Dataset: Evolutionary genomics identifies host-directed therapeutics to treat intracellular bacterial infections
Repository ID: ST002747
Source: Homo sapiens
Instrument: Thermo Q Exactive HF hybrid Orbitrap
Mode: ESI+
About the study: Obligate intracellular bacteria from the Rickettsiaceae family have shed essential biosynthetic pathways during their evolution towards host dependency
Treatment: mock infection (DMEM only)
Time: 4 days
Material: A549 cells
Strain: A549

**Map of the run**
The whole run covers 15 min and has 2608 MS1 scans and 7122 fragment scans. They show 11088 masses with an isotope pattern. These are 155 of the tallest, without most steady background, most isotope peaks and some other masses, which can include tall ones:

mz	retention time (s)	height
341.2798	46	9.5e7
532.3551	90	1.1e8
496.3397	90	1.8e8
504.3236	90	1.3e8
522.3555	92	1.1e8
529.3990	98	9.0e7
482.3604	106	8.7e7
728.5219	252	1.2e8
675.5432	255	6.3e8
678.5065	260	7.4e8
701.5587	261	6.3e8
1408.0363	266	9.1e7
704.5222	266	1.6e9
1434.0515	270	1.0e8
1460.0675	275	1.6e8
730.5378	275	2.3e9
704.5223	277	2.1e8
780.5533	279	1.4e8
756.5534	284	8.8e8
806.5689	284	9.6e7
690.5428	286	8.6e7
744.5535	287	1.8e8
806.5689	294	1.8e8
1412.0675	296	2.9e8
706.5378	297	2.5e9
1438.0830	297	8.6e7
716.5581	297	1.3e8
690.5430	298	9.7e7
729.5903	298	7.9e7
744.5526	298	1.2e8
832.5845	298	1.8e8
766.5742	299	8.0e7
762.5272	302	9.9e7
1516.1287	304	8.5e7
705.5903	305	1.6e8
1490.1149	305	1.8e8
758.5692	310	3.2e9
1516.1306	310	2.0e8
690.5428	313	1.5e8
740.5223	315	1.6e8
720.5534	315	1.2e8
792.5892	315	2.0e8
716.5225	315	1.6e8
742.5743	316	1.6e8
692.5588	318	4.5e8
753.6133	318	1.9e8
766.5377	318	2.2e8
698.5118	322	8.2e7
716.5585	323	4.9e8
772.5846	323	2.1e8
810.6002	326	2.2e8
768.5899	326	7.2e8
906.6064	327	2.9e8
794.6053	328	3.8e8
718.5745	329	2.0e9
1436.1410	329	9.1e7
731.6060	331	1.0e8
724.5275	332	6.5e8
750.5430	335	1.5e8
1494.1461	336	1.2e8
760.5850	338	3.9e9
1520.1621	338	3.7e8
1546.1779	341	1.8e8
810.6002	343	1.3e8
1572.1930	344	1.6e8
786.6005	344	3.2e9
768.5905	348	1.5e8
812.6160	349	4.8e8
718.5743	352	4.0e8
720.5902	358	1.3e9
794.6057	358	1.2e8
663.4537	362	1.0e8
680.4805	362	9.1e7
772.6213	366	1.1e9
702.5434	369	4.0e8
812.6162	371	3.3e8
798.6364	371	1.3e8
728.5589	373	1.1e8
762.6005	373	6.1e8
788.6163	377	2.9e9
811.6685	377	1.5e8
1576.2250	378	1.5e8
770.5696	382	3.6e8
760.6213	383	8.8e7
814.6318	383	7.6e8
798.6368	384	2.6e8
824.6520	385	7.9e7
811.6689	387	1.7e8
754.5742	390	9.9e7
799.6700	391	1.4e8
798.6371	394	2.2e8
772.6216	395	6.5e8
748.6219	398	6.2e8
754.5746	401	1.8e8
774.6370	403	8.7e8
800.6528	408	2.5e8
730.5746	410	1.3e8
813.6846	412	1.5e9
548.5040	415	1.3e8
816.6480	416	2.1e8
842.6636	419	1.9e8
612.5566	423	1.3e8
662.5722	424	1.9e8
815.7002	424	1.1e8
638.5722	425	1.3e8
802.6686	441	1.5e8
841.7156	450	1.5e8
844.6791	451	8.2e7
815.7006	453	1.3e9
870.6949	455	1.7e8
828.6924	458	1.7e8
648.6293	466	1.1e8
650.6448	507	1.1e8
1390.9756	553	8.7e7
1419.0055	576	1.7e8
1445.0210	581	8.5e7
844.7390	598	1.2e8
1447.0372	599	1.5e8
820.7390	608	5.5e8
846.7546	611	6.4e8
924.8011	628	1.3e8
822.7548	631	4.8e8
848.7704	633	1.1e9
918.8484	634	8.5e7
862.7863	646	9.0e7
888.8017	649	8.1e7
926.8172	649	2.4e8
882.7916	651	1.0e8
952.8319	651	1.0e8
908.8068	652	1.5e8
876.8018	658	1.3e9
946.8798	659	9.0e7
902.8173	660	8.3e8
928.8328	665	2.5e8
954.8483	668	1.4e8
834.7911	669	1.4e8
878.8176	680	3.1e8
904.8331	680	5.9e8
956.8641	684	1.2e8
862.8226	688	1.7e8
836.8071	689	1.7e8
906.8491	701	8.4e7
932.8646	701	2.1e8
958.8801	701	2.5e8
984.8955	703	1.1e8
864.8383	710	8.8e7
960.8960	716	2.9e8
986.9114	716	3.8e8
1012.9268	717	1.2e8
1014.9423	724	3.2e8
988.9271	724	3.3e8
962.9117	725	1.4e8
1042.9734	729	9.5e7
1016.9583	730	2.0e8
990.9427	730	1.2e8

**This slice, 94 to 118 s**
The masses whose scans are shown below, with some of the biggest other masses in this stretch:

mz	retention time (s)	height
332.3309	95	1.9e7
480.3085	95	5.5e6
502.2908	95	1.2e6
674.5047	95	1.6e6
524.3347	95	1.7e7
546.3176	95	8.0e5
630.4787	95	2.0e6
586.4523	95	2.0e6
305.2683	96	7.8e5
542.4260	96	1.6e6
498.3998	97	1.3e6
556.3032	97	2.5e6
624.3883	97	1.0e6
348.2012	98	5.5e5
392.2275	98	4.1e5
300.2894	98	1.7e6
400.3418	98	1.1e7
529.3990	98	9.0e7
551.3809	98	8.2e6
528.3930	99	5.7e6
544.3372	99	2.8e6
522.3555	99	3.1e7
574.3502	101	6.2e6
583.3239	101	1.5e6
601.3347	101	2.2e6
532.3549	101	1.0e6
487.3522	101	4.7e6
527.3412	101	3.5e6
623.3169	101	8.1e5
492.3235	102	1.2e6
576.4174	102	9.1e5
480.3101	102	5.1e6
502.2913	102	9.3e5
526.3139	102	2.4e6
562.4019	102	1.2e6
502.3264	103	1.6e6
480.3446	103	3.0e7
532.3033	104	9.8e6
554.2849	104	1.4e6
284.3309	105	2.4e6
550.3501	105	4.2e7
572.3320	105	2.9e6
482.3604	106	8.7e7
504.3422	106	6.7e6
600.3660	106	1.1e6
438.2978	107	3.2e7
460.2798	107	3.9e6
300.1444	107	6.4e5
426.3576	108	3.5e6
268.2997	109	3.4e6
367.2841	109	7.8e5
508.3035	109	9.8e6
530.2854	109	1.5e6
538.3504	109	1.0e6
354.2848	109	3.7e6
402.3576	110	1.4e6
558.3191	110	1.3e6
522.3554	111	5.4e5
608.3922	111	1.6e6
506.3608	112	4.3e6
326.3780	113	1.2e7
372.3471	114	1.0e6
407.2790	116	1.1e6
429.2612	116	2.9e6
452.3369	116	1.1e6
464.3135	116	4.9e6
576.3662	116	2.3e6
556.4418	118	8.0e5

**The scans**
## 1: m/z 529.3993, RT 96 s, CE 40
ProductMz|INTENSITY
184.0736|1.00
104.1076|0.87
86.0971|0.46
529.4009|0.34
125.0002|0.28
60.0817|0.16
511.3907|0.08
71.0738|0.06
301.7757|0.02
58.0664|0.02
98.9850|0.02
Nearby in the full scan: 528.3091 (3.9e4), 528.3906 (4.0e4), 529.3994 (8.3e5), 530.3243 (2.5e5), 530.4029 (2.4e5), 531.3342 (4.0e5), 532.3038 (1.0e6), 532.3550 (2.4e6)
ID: The ion is best explained as C32H53N2O4+.
Annotated peaks: 60.0817 C3H10N+ | 86.0971 C5H12N+ | 104.1076 C5H14NO+ | 511.3907 C32H51N2O3+ (loss of H2O) | 529.4009 precursor

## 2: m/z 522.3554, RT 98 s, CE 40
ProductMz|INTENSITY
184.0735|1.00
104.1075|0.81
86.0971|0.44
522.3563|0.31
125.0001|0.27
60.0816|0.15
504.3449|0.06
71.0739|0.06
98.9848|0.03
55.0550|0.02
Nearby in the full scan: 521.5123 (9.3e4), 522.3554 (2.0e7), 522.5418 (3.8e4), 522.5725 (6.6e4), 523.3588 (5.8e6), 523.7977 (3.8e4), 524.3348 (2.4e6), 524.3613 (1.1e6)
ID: Fragments are those of a lysophosphatidylcholine. Mass fits LPC 18:1, C26H52NO7P, as [M+H]+.
Annotated peaks: 60.0816 C3H10N+ | 86.0971 C5H12N+ | 104.1075 C5H14NO+ | 125.0001 C2H6O4P+ | 184.0735 C5H15NO4P+ | 522.3563 precursor

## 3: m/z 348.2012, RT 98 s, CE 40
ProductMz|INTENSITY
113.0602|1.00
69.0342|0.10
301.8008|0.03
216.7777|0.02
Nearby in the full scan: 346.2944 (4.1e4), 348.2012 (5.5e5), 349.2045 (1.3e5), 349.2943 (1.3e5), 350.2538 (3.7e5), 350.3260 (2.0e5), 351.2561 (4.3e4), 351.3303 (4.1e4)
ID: Tentatively Tetraethylene glycol dimethacrylate, C=C(C)C(=O)OCCOCCOCCOCCOC(=O)C(=C)C or a related isomer (C16H26O7, [M+NH4]+). (p = 0.51). Class: Carboxylic acids and derivatives.
Chance of each structure for C16H26O7 [M+NH4]+: Tetraethylene glycol dimethacrylate, C=C(C)C(=O)OCCOCCOCCOCCOC(=O)C(=C)C, p=0.40 | not listed, p=0.60
Annotated peaks: 69.0342 C4H5O+ | 113.0602 C6H9O2+

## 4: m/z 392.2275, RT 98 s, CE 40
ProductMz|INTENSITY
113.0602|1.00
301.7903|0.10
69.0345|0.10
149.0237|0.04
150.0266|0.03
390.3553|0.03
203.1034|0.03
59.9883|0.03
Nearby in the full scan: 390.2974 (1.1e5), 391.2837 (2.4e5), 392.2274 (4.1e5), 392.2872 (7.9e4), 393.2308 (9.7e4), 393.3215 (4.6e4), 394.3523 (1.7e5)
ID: Tentatively C=C(C)C(=O)OCCOCCOCCOCCOCCOC(=O)C(=C)C or a related isomer (C18H30O8, [M+NH4]+). (p = 0.52).
Chance of each structure for C18H30O8 [M+NH4]+: C=C(C)C(=O)OCCOCCOCCOCCOCCOC(=O)C(=C)C, p=0.37 | not listed, p=0.63
Annotated peaks: 69.0345 C4H5O+ | 113.0602 C6H9O2+

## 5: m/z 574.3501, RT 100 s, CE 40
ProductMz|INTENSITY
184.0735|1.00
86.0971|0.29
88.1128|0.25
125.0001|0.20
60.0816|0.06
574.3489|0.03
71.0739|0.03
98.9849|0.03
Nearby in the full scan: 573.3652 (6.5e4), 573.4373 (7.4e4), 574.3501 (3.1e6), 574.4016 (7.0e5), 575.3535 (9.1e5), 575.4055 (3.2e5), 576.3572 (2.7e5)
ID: Tentative composition C29H53NO8P+.
Annotated peaks: 60.0816 C3H10N+ | 86.0971 C5H12N+ | 88.1128 C5H14N+ | 125.0001 C2H6O4P+ | 184.0735 C5H15NO4P+ | 574.3489 precursor

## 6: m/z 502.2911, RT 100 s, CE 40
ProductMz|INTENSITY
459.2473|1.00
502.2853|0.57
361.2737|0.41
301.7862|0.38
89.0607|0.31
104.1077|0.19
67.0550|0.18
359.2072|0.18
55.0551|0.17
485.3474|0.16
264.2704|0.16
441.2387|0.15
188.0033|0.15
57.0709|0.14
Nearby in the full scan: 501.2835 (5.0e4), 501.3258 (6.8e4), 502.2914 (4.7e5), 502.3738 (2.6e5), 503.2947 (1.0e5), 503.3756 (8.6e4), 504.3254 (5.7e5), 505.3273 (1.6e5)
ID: Level 3: LPE 20:4 | C25H44NO7P | [M+H]+.
Annotated peaks: 55.0551 C4H7+ | 57.0709 C4H9+ | 67.0550 C5H7+ | 264.2704 C18H34N+

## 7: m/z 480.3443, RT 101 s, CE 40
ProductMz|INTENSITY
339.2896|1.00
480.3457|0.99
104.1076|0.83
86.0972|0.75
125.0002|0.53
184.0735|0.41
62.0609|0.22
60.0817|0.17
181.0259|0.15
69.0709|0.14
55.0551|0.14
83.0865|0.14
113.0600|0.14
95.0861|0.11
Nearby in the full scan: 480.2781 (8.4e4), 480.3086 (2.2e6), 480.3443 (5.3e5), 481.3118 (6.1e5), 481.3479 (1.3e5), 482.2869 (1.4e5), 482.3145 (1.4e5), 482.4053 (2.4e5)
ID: Composition C24H51NO6P+; not identified further. (p = 1.00) Class: Glycerophospholipids. The spectrum may be mixed.
Annotated peaks: 55.0551 C4H7+ | 60.0817 C3H10N+ | 62.0609 C2H8NO+ | 69.0709 C5H9+ | 83.0865 C6H11+ | 86.0972 C5H12N+ | 95.0861 C7H11+ | 104.1076 C5H14NO+ | 113.0600 C6H9O2+ | 125.0002 C2H6O4P+ | 184.0735 C5H15NO4P+ | 480.3457 precursor

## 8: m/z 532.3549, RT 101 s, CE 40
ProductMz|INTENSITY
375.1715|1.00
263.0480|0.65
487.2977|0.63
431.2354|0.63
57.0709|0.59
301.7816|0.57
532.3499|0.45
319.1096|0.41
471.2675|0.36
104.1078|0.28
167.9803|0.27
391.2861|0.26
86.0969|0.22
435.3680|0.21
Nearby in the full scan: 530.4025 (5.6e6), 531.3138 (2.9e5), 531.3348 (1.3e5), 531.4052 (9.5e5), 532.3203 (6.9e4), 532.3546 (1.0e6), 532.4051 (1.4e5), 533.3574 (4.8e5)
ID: Low-mass fragments fit 104.1078 C5H14NO+, 86.0969 C5H12N+. Commonly read as 104.1078 (choline), 86.0969 (leucine or isoleucine immonium), though other structures fit.

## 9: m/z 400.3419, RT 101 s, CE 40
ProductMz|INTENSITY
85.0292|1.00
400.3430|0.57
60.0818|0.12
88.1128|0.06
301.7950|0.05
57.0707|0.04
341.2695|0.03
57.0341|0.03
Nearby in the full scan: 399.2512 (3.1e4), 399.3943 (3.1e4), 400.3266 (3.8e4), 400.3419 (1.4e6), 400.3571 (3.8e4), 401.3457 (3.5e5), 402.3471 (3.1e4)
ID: Composition C23H46NO4+; not identified further. (p = 1.00). Class: Fatty Acyls.
Annotated peaks: 60.0818 C3H10N+ | 85.0292 C4H5O2+ | 88.1128 C5H14N+ | 400.3430 precursor

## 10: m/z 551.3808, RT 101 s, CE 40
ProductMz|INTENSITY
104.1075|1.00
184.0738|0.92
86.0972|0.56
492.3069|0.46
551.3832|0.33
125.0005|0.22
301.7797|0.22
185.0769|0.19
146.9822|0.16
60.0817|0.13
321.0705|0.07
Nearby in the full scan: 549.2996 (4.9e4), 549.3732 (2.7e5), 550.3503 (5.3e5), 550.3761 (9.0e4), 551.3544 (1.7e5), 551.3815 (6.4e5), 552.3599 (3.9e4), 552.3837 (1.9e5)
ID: Low-mass fragments fit 104.1075 C5H14NO+, 86.0972 C5H12N+. Commonly read as 104.1075 (choline), though other structures fit.

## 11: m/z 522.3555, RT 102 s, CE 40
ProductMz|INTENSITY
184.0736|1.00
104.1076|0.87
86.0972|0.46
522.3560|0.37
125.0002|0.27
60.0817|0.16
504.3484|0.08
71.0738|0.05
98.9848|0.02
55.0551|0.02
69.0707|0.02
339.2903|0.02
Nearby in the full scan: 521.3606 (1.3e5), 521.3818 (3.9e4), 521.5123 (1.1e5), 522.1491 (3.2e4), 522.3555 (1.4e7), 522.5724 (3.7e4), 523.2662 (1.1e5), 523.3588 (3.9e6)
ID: Level 3: LPC 18:1 | C26H52NO7P | [M+H]+.
Annotated peaks: 60.0817 C3H10N+ | 86.0972 C5H12N+ | 104.1076 C5H14NO+ | 125.0002 C2H6O4P+ | 184.0736 C5H15NO4P+ | 504.3484 C26H51NO6P+ (loss of H2O) | 522.3560 precursor

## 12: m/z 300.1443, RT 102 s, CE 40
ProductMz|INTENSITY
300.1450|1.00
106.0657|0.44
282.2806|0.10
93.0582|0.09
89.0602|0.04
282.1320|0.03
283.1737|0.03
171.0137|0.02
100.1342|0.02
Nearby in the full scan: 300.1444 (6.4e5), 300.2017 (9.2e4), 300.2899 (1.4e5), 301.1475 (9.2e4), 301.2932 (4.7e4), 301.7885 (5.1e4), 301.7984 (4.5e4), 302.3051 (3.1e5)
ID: Tentative formulas, best first: C14H22NO6+, score 0.88. If right, neutral C14H21NO6, [M+H]+. If C14H22NO6+: peaks explained: 106.0657 C7H8N+, 89.0602 C4H9O2+.

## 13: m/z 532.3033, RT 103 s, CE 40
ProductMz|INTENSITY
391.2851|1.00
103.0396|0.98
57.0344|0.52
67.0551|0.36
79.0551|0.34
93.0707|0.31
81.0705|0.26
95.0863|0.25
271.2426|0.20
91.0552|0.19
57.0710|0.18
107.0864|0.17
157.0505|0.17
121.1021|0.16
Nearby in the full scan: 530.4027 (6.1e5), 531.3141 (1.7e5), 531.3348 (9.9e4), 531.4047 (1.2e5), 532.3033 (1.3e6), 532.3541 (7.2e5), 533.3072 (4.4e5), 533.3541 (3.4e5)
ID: Composition C26H47NO8P+; not identified further. (p = 0.92). Class: Glycerophospholipids.
Annotated peaks: 57.0344 C3H5O+ | 57.0710 C4H9+ | 67.0551 C5H7+ | 79.0551 C6H7+ | 81.0705 C6H9+ | 91.0552 C7H7+ | 93.0707 C7H9+ | 95.0863 C7H11+ | 103.0396 C4H7O3+ | 107.0864 C8H11+ | 121.1021 C9H13+ | 157.0505 C7H9O4+

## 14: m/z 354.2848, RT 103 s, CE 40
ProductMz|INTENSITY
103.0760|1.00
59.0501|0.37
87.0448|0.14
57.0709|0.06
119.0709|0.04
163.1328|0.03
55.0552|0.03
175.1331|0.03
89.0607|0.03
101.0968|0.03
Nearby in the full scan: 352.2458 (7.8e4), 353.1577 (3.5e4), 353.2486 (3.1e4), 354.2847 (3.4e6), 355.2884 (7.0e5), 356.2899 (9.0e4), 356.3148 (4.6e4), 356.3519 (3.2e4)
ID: C17H40NO6+; most likely C17H36O6 as [M+NH4]+. No structure assigned. (p = 0.95). Class: Organooxygen compounds.
Chance of each structure for C17H36O6 [M+NH4]+: CCCCOCCOCCOCOCCOCCOCCCC, p=0.38 | not listed, p=0.62
Annotated peaks: 57.0709 C4H9+ | 59.0501 C3H7O+ | 87.0448 C4H7O2+ | 103.0760 C5H11O2+ | 119.0709 C5H11O3+

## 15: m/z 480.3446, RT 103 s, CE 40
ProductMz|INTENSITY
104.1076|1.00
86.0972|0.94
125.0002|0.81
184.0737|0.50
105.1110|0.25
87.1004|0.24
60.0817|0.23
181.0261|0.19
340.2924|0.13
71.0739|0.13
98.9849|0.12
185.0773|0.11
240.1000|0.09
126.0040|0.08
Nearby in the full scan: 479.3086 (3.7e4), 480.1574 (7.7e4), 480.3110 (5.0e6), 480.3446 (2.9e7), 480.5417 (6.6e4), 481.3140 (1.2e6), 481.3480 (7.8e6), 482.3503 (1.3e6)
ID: C24H51NO6P+; most likely C24H50NO6P as [M+H]+. No structure assigned. (p = 0.94). Class: Glycerophospholipids.
Annotated peaks: 60.0817 C3H10N+ | 86.0972 C5H12N+ | 98.9849 H4O4P+ | 104.1076 C5H14NO+ | 125.0002 C2H6O4P+ | 181.0261 C5H10O5P+ | 184.0737 C5H15NO4P+ | 240.1000 C8H19NO5P+

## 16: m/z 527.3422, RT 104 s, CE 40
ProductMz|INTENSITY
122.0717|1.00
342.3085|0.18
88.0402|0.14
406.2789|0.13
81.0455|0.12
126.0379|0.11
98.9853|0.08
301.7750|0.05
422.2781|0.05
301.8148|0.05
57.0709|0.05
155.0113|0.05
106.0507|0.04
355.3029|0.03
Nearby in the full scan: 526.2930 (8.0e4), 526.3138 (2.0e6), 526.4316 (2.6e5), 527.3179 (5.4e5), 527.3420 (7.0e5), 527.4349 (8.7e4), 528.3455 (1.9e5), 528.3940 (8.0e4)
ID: Tentative composition C30H47N4O2S+. (p = 0.57). Class: Diazines.
Chance of each structure for C30H47N4O2S [M]+: CCCCCC=CCC=CCCCCCCCC(=O)OCCc1sc[n+](Cc2cnc(C)nc2N)c1C (in silico), p=0.12 | not listed, p=0.88
Annotated peaks: 57.0709 C4H9+ | 81.0455 C4H5N2+ | 88.0402 C3H6NO2+ | 122.0717 C6H8N3+ | 126.0379 C6H8NS+ | 406.2789 C24H40NO2S+ (loss of C6H7N3)

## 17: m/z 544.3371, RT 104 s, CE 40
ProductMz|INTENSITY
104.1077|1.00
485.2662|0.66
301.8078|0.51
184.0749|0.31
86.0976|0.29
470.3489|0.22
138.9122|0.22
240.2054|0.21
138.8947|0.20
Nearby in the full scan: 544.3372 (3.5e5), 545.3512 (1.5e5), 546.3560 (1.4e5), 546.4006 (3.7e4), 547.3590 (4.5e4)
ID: Elutes with scan 2, and together they fit one molecule, C26H52NO7P, as [M+H]+ there and [M+Na]+ here. Likely the lipid LPC 18:1 (C26H52NO7P, [M+Na]+). (p = 0.73).
Annotated peaks: 86.0976 C5H12N+ | 104.1077 C5H14NO+ | 485.2662 C23H43NaO7P+ (loss of C3H9N)

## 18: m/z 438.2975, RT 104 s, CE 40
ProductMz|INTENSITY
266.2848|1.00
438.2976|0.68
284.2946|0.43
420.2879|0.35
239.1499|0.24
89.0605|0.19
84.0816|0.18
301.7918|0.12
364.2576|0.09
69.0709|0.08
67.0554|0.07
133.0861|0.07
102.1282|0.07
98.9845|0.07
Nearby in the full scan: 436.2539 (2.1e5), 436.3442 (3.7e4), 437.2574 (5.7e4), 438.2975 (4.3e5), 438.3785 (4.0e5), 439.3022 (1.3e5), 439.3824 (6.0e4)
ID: Low-mass fragments fit 102.1282 C6H16N+, 89.0605 C4H9O2+, 84.0816 C5H10N+. Commonly read as 89.0605 (polyethylene glycol unit), 84.0816 (lysine or pipecolate immonium), though other structures fit.

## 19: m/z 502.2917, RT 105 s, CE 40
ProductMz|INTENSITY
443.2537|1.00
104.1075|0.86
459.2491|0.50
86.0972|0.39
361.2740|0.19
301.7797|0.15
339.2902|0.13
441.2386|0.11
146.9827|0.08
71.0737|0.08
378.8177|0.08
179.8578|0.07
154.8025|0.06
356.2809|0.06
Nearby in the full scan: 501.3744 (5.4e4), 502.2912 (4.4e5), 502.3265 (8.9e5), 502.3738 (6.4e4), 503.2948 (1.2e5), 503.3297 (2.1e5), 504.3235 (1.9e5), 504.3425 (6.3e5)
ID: Composition C23H46NNaO7P+; not identified further. The spectrum may be mixed.

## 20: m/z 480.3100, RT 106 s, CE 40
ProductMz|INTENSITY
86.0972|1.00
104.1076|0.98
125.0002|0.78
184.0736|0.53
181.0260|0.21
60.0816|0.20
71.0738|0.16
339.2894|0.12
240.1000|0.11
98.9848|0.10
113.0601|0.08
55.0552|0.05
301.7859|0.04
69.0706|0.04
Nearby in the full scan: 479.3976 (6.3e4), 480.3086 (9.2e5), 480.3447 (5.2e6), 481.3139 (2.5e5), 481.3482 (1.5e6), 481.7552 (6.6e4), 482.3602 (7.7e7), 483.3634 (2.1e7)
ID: Composition C23H47NO7P+; not identified further. (p = 1.00). Class: Glycerophospholipids.
Annotated peaks: 55.0552 C4H7+ | 60.0816 C3H10N+ | 86.0972 C5H12N+ | 98.9848 H4O4P+ | 104.1076 C5H14NO+ | 113.0601 C6H9O2+ | 125.0002 C2H6O4P+ | 184.0736 C5H15NO4P+ | 240.1000 C8H19NO5P+

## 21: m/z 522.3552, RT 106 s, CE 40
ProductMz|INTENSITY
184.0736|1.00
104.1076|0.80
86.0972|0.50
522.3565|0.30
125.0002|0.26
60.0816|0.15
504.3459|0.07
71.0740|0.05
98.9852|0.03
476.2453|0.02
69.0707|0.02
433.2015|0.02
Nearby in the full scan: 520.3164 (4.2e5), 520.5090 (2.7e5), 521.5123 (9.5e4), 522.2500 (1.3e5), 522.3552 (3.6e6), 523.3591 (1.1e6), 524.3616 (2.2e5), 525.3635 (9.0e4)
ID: [M+H]+ of LPC 18:1, C26H52NO7P (rule-based lipid annotation). Double-bond position and branching are not determined.
Annotated peaks: 60.0816 C3H10N+ | 86.0972 C5H12N+ | 104.1076 C5H14NO+ | 125.0002 C2H6O4P+ | 184.0736 C5H15NO4P+ | 522.3565 precursor

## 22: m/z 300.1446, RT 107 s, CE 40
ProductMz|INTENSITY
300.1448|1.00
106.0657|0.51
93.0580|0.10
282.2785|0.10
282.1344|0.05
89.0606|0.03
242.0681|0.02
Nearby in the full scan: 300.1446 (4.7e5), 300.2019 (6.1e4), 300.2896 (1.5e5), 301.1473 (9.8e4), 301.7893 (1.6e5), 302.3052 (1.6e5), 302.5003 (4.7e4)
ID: Level 4: C14H21NO6 | [M+H]+.
Annotated peaks: 89.0606 C4H9O2+ | 93.0580 C6H7N+• | 106.0657 C7H8N+ (loss of C7H14O6) | 242.0681 C10H12NO6+ (loss of C4H10) | 282.1344 C14H20NO5+ (loss of H2O) | 300.1448 precursor

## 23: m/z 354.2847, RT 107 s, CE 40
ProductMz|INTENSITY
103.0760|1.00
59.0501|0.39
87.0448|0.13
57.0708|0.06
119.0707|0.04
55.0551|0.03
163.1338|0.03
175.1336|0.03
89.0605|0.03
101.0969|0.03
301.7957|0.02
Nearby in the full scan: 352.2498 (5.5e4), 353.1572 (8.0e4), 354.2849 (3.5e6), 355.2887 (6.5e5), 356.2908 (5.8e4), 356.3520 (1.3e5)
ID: C17H40NO6+; most likely C17H36O6 as [M+NH4]+. No structure assigned. (p = 0.95). Class: Organooxygen compounds.
Chance of each structure for C17H36O6 [M+NH4]+: CCCCOCCOCCOCOCCOCCOCCCC, p=0.38 | not listed, p=0.62
Annotated peaks: 57.0708 C4H9+ | 59.0501 C3H7O+ | 87.0448 C4H7O2+ | 103.0760 C5H11O2+

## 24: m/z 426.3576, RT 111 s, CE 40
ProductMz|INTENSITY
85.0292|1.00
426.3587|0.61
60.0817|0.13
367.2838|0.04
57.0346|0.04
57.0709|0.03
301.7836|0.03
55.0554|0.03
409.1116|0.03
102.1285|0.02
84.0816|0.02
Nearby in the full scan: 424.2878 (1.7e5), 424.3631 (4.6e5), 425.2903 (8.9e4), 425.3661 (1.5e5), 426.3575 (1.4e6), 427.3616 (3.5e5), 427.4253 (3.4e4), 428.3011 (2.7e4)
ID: Composition C25H48NO4+; not identified further. (p = 1.00). Class: Fatty Acyls.
Annotated peaks: 60.0817 C3H10N+ | 85.0292 C4H5O2+ | 426.3587 precursor

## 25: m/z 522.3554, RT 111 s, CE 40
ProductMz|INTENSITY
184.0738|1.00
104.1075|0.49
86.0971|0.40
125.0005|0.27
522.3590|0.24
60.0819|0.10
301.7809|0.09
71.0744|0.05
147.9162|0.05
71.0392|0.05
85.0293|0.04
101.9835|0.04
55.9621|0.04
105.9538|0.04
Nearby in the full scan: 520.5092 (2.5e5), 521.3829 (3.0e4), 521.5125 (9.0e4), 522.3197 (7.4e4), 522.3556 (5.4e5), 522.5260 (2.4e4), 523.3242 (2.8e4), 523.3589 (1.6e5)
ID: [M+H]+ of LPC 18:1, C26H52NO7P (rule-based lipid annotation).
Annotated peaks: 60.0819 C3H10N+ | 85.0293 C4H5O2+ | 86.0971 C5H12N+ | 101.9835 C2NO4+ | 104.1075 C5H14NO+ | 125.0005 C2H6O4P+ | 184.0738 C5H15NO4P+ | 522.3590 precursor

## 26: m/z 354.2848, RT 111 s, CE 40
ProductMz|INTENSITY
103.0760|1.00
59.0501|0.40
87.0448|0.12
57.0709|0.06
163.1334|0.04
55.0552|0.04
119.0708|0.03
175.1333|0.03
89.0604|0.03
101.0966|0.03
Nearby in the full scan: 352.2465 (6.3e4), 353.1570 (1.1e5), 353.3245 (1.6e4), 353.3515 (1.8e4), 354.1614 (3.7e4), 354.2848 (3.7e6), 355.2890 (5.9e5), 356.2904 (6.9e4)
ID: C17H40NO6+; most likely C17H36O6 as [M+NH4]+. No structure assigned. (p = 0.95). Class: Organooxygen compounds.
Chance of each structure for C17H36O6 [M+NH4]+: CCCCOCCOCCOCOCCOCCOCCCC, p=0.38 | not listed, p=0.62
Annotated peaks: 57.0709 C4H9+ | 59.0501 C3H7O+ | 87.0448 C4H7O2+ | 103.0760 C5H11O2+

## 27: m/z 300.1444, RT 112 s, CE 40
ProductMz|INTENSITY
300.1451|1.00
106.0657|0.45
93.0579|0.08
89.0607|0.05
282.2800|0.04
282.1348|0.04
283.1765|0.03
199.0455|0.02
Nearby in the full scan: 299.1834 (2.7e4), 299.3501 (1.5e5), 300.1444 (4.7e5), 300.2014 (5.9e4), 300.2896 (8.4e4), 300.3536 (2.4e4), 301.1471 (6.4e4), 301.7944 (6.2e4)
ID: Best formula C14H21NO6 as [M+H]+; not identified further.
Annotated peaks: 89.0607 C4H9O2+ | 93.0579 C6H7N+• | 106.0657 C7H8N+ (loss of C7H14O6) | 282.1348 C14H20NO5+ (loss of H2O) | 300.1451 precursor

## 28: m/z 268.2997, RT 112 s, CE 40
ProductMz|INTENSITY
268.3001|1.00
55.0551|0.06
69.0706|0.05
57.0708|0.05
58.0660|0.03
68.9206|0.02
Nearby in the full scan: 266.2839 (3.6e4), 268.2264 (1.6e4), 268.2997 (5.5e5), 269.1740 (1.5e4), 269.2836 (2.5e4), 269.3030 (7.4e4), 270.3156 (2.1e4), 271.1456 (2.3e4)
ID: Composition C18H38N+; not identified further. (p = 1.00). Class: Organonitrogen compounds.
Chance of each structure for C18H37N [M+H]+: N,N-dimethylhexadec-4-en-1-amine, CCCCCCCCCCCC=CCCCN(C)C, p=0.13 | not listed, p=0.87
Annotated peaks: 55.0551 C4H7+ | 57.0708 C4H9+ | 58.0660 C3H8N+ | 69.0706 C5H9+ (loss of C13H29N) | 268.3001 precursor

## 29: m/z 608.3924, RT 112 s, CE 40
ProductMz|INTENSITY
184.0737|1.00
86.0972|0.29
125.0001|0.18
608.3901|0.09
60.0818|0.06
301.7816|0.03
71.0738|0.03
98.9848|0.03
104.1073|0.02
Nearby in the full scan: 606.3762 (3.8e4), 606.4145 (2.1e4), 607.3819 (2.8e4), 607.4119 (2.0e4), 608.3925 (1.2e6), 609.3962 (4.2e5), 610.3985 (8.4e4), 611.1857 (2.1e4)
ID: Tentatively the lipid PC 22:1;O (C30H58NO9P, [M+H]+). (p = 0.80).
Annotated peaks: 60.0818 C3H10N+ | 86.0972 C5H12N+ | 125.0001 C2H6O4P+ | 184.0737 C5H15NO4P+ | 608.3901 precursor

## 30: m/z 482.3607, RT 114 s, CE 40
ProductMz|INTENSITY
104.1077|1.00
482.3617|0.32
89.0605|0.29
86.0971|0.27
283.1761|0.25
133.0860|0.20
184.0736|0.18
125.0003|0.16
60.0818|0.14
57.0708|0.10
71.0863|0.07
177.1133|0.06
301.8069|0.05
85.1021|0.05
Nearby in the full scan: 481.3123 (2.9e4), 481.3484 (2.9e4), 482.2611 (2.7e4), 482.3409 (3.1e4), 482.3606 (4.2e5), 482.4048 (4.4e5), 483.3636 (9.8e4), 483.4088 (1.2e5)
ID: Level 3: C24H52NO6P | [M+H]+ | LPC O-16:0 or isomer. Compound class: ether lysophosphatidylcholine.
Annotated peaks: 57.0708 C4H9+ | 60.0818 C3H10N+ | 71.0863 C5H11+ | 85.1021 C6H13+ | 86.0971 C5H12N+ | 104.1077 C5H14NO+ | 125.0003 C2H6O4P+ | 184.0736 C5H15NO4P+ | 482.3617 precursor

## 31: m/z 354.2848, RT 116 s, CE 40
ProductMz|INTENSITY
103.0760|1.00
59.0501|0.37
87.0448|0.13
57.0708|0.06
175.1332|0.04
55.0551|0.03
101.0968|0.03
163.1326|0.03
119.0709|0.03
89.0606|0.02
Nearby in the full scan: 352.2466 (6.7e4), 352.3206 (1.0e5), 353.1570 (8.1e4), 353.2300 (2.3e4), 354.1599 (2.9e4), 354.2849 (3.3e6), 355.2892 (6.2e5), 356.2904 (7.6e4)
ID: C17H40NO6+; most likely C17H36O6 as [M+NH4]+. No structure assigned. (p = 0.95). Class: Organooxygen compounds.
Chance of each structure for C17H36O6 [M+NH4]+: CCCCOCCOCCOCOCCOCCOCCCC, p=0.38 | not listed, p=0.62
Annotated peaks: 57.0708 C4H9+ | 59.0501 C3H7O+ | 87.0448 C4H7O2+ | 103.0760 C5H11O2+ | 175.1332 C9H19O3+

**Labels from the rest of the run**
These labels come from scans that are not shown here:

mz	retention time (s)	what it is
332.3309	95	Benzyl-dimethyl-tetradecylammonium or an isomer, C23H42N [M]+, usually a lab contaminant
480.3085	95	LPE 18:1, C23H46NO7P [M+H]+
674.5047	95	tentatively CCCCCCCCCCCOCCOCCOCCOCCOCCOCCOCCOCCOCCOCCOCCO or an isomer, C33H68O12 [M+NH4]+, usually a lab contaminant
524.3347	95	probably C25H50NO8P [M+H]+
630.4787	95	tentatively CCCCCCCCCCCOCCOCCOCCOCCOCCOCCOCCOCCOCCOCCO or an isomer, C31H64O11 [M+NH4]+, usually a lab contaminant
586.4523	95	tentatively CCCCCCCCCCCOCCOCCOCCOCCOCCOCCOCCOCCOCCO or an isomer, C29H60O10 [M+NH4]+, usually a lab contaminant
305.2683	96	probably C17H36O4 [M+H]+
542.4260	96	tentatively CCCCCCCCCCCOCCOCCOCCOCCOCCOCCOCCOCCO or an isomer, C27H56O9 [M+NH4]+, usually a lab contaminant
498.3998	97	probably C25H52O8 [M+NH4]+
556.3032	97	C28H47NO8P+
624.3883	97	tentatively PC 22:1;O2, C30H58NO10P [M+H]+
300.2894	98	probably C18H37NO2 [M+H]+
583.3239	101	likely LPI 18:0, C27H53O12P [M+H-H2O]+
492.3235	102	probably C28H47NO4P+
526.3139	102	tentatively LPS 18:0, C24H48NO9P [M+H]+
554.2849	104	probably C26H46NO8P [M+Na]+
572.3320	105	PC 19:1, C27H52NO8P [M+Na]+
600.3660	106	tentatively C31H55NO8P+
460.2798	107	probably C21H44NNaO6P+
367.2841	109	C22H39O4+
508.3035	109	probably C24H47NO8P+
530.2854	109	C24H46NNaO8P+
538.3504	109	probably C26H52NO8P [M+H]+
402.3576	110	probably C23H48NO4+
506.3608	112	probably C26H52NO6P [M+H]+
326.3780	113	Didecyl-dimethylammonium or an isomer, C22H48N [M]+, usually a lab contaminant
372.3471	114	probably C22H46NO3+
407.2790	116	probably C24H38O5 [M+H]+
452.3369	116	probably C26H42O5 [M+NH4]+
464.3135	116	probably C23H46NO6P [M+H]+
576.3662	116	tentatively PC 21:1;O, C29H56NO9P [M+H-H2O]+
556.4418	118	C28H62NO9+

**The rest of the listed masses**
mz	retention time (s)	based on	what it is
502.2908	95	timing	probably [M+Na]+ of the molecule that gives 480.3085 (LPE 18:1)
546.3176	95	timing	probably [M+Na]+ of the molecule that gives 524.3347 (C25H50NO8P)
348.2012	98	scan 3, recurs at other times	tentatively Tetraethylene glycol dimethacrylate or an isomer, C16H26O7 [M+NH4]+, usually a lab contaminant (perhaps background, or a peak's tail)
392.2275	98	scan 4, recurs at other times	tentatively C=C(C)C(=O)OCCOCCOCCOCCOCCOC(=O)C(=C)C or an isomer, C18H30O8 [M+NH4]+, usually a lab contaminant (perhaps background, or a peak's tail)
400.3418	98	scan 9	C23H46NO4+
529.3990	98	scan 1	C32H53N2O4+
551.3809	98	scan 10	unknown
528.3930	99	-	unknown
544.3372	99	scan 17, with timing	probably [M+Na]+ of the molecule that gives 522.3555 (LPC 18:1)
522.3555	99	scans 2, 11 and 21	LPC 18:1, C26H52NO7P [M+H]+
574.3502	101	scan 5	tentatively C29H53NO8P+
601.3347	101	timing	probably [M+H]+ of the molecule that gives 583.3239 (likely LPI 18:0)
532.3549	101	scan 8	unknown
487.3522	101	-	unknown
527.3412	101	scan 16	tentatively C30H47N4O2S+
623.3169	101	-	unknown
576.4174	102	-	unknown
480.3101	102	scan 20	C23H47NO7P+
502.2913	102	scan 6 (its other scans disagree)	LPE 20:4, C25H44NO7P [M+H]+
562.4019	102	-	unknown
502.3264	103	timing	probably [M+Na]+ of the molecule that gives 480.3446 (C24H50NO6P)
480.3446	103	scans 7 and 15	probably C24H50NO6P [M+H]+
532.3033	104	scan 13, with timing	probably [M+H]+ of the molecule that gives 554.2849 (C26H46NO8P)
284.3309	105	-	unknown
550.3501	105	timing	probably [M+H]+ of the molecule that gives 572.3320 (PC 19:1)
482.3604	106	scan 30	tentatively LPC O-16:0 or an isomer, C24H52NO6P [M+H]+
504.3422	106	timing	probably [M+Na]+ of the molecule that gives 482.3604 (tentatively LPC O-16:0 or an isomer)
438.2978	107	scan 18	unknown
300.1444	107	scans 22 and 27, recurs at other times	probably C14H21NO6 [M+H]+ (perhaps background, or a peak's tail)
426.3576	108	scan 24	C25H48NO4+
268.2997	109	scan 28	C18H38N+
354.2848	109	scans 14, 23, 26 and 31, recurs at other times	probably C17H36O6 [M+NH4]+ (perhaps background, or a peak's tail)
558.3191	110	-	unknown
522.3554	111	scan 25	LPC 18:1, C26H52NO7P [M+H]+
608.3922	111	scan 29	tentatively PC 22:1;O, C30H58NO9P [M+H]+
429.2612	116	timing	probably [M+Na]+ of the molecule that gives 407.2790 (C24H38O5)

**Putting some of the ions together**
- At 95 s, 2 masses probably come from one molecule, LPE 18:1 (C23H46NO7P): 480.3085 [M+H]+ and 502.2908 [M+Na]+.
- At 95 s, 2 masses probably come from one molecule, C25H50NO8P: 524.3347 [M+H]+ and 546.3176 [M+Na]+.
- At 99 s, 2 masses probably come from one molecule, LPC 18:1 (C26H52NO7P): 522.3555 [M+H]+ and 544.3372 [M+Na]+.
- At 101 s, 2 masses probably come from one molecule, likely LPI 18:0 (C27H53O12P): 583.3239 [M+H-H2O]+ and 601.3347 [M+H]+.
- At 103 s, 2 masses probably come from one molecule, C24H50NO6P: 480.3446 [M+H]+ and 502.3264 [M+Na]+.
- At 104 s, 2 masses probably come from one molecule, C26H46NO8P: 554.2849 [M+Na]+ and 532.3033 [M+H]+.
- At 105 s, 2 masses probably come from one molecule, PC 19:1 (C27H52NO8P): 572.3320 [M+Na]+ and 550.3501 [M+H]+.
- At 106 s, 2 masses probably come from one molecule, tentatively LPC O-16:0 or an isomer (C24H52NO6P): 482.3604 [M+H]+ and 504.3422 [M+Na]+.
- At 116 s, 2 masses probably come from one molecule, C24H38O5: 407.2790 [M+H]+ and 429.2612 [M+Na]+.